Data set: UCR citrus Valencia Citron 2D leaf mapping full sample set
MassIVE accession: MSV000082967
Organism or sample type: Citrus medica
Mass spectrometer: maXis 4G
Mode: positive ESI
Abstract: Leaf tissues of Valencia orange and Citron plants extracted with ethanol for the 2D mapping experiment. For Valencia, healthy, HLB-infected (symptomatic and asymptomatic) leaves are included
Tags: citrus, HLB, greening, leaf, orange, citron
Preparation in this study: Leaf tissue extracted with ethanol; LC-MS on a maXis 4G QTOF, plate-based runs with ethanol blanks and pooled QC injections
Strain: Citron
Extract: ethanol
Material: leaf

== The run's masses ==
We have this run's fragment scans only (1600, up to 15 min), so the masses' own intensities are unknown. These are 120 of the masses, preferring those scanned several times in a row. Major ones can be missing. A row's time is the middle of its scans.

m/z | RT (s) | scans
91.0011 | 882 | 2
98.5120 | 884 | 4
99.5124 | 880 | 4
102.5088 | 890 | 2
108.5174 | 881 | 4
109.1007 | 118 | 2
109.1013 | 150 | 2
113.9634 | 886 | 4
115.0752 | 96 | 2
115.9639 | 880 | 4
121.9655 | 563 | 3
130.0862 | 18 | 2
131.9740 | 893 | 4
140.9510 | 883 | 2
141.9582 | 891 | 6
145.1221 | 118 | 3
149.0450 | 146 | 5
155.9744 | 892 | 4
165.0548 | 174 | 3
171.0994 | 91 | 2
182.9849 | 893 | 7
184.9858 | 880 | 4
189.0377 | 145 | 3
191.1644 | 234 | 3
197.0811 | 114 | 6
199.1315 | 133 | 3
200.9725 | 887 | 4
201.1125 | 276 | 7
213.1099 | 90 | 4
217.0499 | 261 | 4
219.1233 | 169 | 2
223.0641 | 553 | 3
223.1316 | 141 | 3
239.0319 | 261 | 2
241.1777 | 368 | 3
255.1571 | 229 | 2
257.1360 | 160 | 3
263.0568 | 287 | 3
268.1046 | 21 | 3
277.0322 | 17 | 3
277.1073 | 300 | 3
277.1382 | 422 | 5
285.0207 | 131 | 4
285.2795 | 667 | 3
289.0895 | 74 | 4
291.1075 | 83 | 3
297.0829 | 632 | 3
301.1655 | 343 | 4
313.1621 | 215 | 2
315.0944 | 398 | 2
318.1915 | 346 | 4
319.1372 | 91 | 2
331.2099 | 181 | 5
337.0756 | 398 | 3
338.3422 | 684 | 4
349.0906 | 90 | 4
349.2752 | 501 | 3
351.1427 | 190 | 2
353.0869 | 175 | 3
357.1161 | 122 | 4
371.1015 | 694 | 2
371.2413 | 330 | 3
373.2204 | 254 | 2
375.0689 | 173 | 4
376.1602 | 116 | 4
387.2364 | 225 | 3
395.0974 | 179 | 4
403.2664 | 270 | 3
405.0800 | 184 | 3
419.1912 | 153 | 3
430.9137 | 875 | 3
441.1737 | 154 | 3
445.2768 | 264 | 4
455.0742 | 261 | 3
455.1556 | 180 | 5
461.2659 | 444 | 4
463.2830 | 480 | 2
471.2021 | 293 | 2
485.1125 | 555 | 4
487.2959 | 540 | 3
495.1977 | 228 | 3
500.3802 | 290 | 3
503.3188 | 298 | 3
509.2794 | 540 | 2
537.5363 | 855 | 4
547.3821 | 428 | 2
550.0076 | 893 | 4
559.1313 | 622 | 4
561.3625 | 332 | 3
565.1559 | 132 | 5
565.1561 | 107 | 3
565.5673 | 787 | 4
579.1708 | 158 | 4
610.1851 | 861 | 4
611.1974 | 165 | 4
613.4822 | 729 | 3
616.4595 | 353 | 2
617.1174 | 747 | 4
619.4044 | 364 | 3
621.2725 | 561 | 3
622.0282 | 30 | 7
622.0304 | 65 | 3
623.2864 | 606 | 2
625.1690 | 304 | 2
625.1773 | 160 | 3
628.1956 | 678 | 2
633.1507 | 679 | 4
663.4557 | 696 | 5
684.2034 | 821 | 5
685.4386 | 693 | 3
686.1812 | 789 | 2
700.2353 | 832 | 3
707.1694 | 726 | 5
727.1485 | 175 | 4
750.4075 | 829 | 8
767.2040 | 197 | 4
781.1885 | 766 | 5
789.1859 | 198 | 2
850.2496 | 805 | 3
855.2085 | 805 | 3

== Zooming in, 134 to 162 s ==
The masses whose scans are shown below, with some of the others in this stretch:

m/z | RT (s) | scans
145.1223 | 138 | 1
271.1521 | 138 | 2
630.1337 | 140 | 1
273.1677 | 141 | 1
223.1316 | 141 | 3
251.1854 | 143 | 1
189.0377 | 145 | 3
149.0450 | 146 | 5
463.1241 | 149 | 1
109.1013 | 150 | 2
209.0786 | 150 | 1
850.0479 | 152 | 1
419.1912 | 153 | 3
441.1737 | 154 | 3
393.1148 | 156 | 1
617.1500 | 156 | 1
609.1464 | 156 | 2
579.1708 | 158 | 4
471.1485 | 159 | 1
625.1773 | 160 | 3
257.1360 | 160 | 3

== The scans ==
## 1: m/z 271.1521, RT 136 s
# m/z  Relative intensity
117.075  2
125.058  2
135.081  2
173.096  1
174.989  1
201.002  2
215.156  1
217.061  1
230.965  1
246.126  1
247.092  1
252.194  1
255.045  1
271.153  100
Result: Tentative composition C12H24NaO5+. Another ion of the same compound would help confirm this.

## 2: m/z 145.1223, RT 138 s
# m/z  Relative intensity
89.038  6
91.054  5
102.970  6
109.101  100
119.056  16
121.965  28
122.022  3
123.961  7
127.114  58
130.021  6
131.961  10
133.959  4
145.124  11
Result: The ion is C8H17O2+. A better scan would help confirm this.

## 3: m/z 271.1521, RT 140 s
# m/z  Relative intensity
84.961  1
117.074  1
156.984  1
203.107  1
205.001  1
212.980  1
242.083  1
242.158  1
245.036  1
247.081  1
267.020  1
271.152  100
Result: Tentative composition C12H24NaO5+. Another ion of the same compound would help confirm this.

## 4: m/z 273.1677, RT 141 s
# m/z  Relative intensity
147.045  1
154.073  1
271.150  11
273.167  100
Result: Tentative composition C12H26NaO5+. Another ion of the same compound would help confirm this.

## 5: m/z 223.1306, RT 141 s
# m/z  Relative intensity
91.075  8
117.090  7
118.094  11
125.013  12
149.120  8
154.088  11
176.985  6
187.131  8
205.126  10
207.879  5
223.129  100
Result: Tentative composition C11H20NaO3+. Another ion of the same compound would help confirm this.

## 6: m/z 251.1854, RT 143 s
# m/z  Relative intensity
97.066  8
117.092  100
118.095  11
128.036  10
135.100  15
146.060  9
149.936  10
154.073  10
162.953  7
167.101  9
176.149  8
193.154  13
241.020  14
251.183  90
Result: Tentative composition C12H27O5+. A better scan would help confirm this.

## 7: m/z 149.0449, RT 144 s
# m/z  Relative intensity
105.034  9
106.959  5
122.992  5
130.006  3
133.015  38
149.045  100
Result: The ion is C5H9O5+. A better scan would help confirm this.

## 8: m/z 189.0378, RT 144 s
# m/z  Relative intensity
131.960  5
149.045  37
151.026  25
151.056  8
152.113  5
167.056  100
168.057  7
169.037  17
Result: Likely siloxane background ion. (p = 0.95)

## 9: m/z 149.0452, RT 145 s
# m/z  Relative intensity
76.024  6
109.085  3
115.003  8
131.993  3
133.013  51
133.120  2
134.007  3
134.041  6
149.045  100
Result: Tentative composition C5H9O5+. A better scan would help confirm this. (p = 0.81).
Fragment ions:
149.045 C5H9O5+ precursor
133.013 C4H5O5+ (loss of CH4)
115.003 C4H3O4+

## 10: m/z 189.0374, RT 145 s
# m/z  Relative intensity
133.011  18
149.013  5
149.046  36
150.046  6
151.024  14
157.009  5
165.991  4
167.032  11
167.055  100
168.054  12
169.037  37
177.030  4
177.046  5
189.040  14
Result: Likely siloxane background ion. (p = 0.95)

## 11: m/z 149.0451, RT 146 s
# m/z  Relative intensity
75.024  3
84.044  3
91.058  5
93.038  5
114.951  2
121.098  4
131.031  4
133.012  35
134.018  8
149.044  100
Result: Likely formula C5H8O5 ([M+H]+, ion C5H9O5+). A better scan would help confirm this. (p = 0.77).
Fragment ions:
149.044 C5H9O5+ precursor
133.012 C4H5O5+ (loss of CH4)
Candidates for C5H8O5 [M+H]+, with the chance of each:
Ribono-1,4-lactone, O=C1OC(CO)C(O)C1O, p=0.14
none of these, p=0.86

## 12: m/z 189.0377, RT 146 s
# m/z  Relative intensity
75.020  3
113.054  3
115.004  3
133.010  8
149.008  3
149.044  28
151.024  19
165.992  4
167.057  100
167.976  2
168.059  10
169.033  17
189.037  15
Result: Likely siloxane background ion. (p = 0.95)

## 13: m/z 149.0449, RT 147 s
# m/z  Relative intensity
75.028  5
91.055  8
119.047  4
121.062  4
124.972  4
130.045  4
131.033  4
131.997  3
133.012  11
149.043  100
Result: Tentative composition C5H9O5+.

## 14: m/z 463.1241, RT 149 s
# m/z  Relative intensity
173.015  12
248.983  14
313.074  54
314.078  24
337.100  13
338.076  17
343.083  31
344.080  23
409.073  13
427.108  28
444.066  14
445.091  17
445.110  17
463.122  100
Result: The ion is C22H23O11+. A better scan would help confirm this.

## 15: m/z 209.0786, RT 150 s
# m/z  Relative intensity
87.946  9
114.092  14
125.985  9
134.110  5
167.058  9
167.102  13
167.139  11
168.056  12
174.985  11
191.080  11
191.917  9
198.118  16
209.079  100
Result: The ion is C9H14NaO4+. Another ion of the same compound would help confirm this.

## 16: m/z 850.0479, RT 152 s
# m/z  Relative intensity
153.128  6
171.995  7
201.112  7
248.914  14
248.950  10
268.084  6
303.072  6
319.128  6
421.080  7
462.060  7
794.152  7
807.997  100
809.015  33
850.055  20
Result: Mass differences fit C3H6 to 807.997.

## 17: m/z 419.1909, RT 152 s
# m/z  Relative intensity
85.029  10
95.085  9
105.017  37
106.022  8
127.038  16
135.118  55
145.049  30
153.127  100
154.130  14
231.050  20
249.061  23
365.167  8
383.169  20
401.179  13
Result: Likely formula C19H30O10 ([M+H]+, ion C19H31O10+). (p = 0.82).
Fragment ions:
401.179 C19H29O9+ (loss of H2O)
383.169 C19H27O8+ (loss of 2 H2O)
249.061 C9H13O8+ (loss of C10H18O2)
231.050 C9H11O7+ (loss of C10H20O3)
153.127 C10H17O+
145.049 C6H9O4+
135.118 C10H15+
127.038 C6H7O3+
105.017 C3H5O4+
95.085 C7H11+
85.029 C4H5O2+
Candidates for C19H30O10 [M+H]+, with the chance of each:
CC(C)C1=CC(OC2OC(COC(=O)CC(=O)O)C(O)C(O)C2O)C(C)(O)CC1, p=0.27
CC(C)C1=C(OC2OC(COC(=O)CC(=O)O)C(O)C(O)C2O)CC(C)(O)CC1, p=0.05
none of these, p=0.68

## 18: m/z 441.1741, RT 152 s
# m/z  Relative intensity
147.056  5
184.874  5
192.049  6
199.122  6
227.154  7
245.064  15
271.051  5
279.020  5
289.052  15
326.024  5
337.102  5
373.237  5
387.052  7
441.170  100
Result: Comes out with scan 17, and together they fit one molecule, C19H30O10, as [M+H]+ there and [M+Na]+ here. So this ion is probably C19H30NaO10+.

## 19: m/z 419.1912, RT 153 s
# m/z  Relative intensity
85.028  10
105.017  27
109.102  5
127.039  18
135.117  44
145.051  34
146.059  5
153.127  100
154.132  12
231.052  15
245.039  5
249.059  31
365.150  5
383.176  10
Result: Likely formula C19H30O10 ([M+H]+, ion C19H31O10+). (p = 0.84).
Fragment ions:
249.059 C9H13O8+ (loss of C10H18O2)
153.127 C10H17O+
135.117 C10H15+
127.039 C6H7O3+
109.102 C8H13+
105.017 C3H5O4+
85.028 C4H5O2+
Candidates for C19H30O10 [M+H]+, with the chance of each:
CC(C)C1=CC(OC2OC(COC(=O)CC(=O)O)C(O)C(O)C2O)C(C)(O)CC1, p=0.27
CC(C)C1=C(OC2OC(COC(=O)CC(=O)O)C(O)C(O)C2O)CC(C)(O)CC1, p=0.05
none of these, p=0.68

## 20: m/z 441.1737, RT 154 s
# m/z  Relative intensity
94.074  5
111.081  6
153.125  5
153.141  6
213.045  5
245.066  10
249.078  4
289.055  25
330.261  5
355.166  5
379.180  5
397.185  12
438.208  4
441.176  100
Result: Elutes with scan 17, and together they fit one molecule, C19H30O10, as [M+H]+ there and [M+Na]+ here. So this ion is probably C19H30NaO10+.
Fragment ions:
441.176 C19H30NaO10+ precursor
397.185 C18H30NaO8+ (loss of CO2)
289.055 C11H13O9+ (loss of C8H17NaO)
245.066 C10H13O7+ (loss of C9H17NaO3)
153.125 C8H18NaO+
111.081 C7H11O+

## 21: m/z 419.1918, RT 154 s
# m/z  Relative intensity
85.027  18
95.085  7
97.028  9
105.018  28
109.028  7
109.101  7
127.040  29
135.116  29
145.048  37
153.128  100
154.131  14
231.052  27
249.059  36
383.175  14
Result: Likely formula C19H30O10 ([M+H]+, ion C19H31O10+). (p = 0.85). Class: Prenol lipids.
Fragment ions:
249.059 C9H13O8+ (loss of C10H18O2)
153.128 C10H17O+
145.048 C6H9O4+
135.116 C10H15+
127.040 C6H7O3+
109.101 C8H13+
109.028 C6H5O2+
105.018 C3H5O4+
97.028 C5H5O2+
95.085 C7H11+
85.027 C4H5O2+
Candidates for C19H30O10 [M+H]+, with the chance of each:
CC(C)C1=CC(OC2OC(COC(=O)CC(=O)O)C(O)C(O)C2O)C(C)(O)CC1, p=0.27
CC(C)C1=C(OC2OC(COC(=O)CC(=O)O)C(O)C(O)C2O)CC(C)(O)CC1, p=0.05
none of these, p=0.68

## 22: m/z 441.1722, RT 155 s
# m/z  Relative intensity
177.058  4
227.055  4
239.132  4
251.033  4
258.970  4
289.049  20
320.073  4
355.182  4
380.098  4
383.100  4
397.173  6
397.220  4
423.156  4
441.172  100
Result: Appears at about the same time as scan 17, and the two masses fit one molecule, C19H30O10, as [M+H]+ there and [M+Na]+ here. That would make the ion C19H30NaO10+.

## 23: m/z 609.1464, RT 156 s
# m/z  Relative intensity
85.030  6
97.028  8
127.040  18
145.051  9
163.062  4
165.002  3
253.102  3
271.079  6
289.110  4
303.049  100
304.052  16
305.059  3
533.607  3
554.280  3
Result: Tentatively CC(O)(CC(=O)O)CC(=O)OCC1OC(Oc2c(-c3ccc(O)c(O)c3)oc3cc(O)cc(O)c3c2=O)C(O)C(O)C1O or a related isomer (C27H28O16, [M+H]+). (p = 0.52).
Fragment ions:
303.049 C15H11O7+
271.079 C12H15O7+
127.040 C6H7O3+
97.028 C5H5O2+
Candidates for C27H28O16 [M+H]+, with the chance of each:
CC(O)(CC(=O)O)CC(=O)OCC1OC(Oc2c(-c3ccc(O)c(O)c3)oc3cc(O)cc(O)c3c2=O)C(O)C(O)C1O, p=0.35
none of these, p=0.65

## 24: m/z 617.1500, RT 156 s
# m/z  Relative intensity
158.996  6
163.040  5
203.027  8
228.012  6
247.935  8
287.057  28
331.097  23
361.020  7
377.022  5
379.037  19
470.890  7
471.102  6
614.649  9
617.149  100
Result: The ion is C27H30NaO15+. A better scan would help confirm this.

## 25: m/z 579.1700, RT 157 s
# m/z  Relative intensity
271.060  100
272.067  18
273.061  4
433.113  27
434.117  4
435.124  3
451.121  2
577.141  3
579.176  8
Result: Tentatively Isorhoifolin, CC1OC(OCC2OC(Oc3cc(O)c4c(=O)cc(-c5ccc(O)cc5)oc4c3)C(O)C(O)C2O)C(O)C(O)C1O or a related isomer (C27H30O14, [M+H]+). (p = 0.68).
Fragment ions:
433.113 C21H21O10+ (loss of C6H10O4)
271.060 C15H11O5+

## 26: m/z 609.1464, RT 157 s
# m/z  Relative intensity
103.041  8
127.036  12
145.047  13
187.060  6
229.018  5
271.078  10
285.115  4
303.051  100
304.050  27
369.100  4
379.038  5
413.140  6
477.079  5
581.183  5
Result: Likely formula C27H28O16 ([M+H]+, ion C27H29O16+). (p = 0.80).
Fragment ions:
477.079 C25H17O10+
369.100 C13H21O12+
303.051 C15H11O7+
271.078 C12H15O7+
187.060 C8H11O5+
Candidates for C27H28O16 [M+H]+, with the chance of each:
CC(O)(CC(=O)O)CC(=O)OCC1OC(Oc2c(-c3ccc(O)c(O)c3)oc3cc(O)cc(O)c3c2=O)C(O)C(O)C1O, p=0.21
CC1OC(OCC2OC(Oc3c(-c4ccc(O)c(O)c4)oc4cc(O)cc(O)c4c3=O)C(O)C(O)C2O)C(O)C(O)=C1O, p=0.04
none of these, p=0.75

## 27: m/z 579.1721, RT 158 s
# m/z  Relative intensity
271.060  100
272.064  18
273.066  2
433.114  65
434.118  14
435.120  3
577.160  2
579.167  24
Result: Tentatively Isorhoifolin, CC1OC(OCC2OC(Oc3cc(O)c4c(=O)cc(-c5ccc(O)cc5)oc4c3)C(O)C(O)C2O)C(O)C(O)C1O or a related isomer (C27H30O14, [M+H]+). (p = 0.68).
Fragment ions:
433.114 C21H21O10+ (loss of C6H10O4)
271.060 C15H11O5+

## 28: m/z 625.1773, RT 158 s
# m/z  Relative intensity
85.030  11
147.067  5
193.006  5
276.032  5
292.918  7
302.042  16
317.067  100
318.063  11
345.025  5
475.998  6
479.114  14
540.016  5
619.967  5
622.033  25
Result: The ion is C28H33O16+.

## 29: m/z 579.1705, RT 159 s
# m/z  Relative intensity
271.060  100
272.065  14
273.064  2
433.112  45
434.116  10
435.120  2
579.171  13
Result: Tentatively Isorhoifolin, CC1OC(OCC2OC(Oc3cc(O)c4c(=O)cc(-c5ccc(O)cc5)oc4c3)C(O)C(O)C2O)C(O)C(O)C1O or a related isomer (C27H30O14, [M+H]+). (p = 0.68).
Fragment ions:
579.171 C27H31O14+ precursor
433.112 C21H21O10+ (loss of C6H10O4)
271.060 C15H11O5+

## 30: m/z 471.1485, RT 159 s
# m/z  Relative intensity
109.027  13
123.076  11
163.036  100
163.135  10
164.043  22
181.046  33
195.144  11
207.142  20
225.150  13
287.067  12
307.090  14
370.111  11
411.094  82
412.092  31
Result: Tentative composition C21H27O12+. A better scan would help confirm this. Some main peaks are unassigned, so the spectrum may be mixed.

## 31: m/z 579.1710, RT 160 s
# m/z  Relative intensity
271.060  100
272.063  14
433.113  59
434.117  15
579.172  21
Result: Tentatively Isorhoifolin, CC1OC(OCC2OC(Oc3cc(O)c4c(=O)cc(-c5ccc(O)cc5)oc4c3)C(O)C(O)C2O)C(O)C(O)C1O or a related isomer (C27H30O14, [M+H]+). (p = 0.68).
Fragment ions:
579.172 C27H31O14+ precursor
433.113 C21H21O10+ (loss of C6H10O4)
271.060 C15H11O5+

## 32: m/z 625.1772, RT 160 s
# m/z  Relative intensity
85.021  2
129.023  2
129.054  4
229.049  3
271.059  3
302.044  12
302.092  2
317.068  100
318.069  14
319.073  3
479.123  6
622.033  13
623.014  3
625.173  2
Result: The ion is C28H33O16+. A better scan would help confirm this.

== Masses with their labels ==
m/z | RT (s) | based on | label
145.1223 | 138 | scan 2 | probably C8H17O2+
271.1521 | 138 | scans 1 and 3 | tentatively C12H24NaO5+
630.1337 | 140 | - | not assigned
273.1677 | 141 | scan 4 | tentatively C12H26NaO5+
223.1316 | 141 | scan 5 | tentatively C11H20NaO3+
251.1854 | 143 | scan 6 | tentatively C12H27O5+
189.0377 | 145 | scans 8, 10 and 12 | probably a siloxane background ion
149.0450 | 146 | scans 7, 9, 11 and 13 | probably C5H8O5 [M+H]+
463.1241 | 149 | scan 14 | probably C22H23O11+
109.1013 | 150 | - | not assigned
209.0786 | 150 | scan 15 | probably C9H14NaO4+
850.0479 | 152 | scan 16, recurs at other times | not assigned (perhaps background, or a peak's tail)
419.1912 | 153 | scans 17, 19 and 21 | probably C19H30O10 [M+H]+
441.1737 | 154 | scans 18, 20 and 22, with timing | probably [M+Na]+ of the molecule that gives 419.1912 (C19H30O10)
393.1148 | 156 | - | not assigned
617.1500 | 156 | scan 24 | probably C27H30NaO15+
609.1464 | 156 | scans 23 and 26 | tentatively CC(O)(CC(=O)O)CC(=O)OCC1OC(Oc2c(-c3ccc(O)c(O)c3)oc3cc(O)cc(O)c3c2=O)C(O)C(O)C1O or an isomer, C27H28O16 [M+H]+
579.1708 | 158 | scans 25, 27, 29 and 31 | tentatively Isorhoifolin or an isomer, C27H30O14 [M+H]+
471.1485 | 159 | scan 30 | tentatively C21H27O12+ (the spectrum may be mixed)
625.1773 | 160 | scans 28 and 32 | probably C28H33O16+
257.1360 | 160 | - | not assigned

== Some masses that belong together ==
- At 153 s, 2 masses probably come from one molecule, C19H30O10: 419.1912 [M+H]+ and 441.1737 [M+Na]+.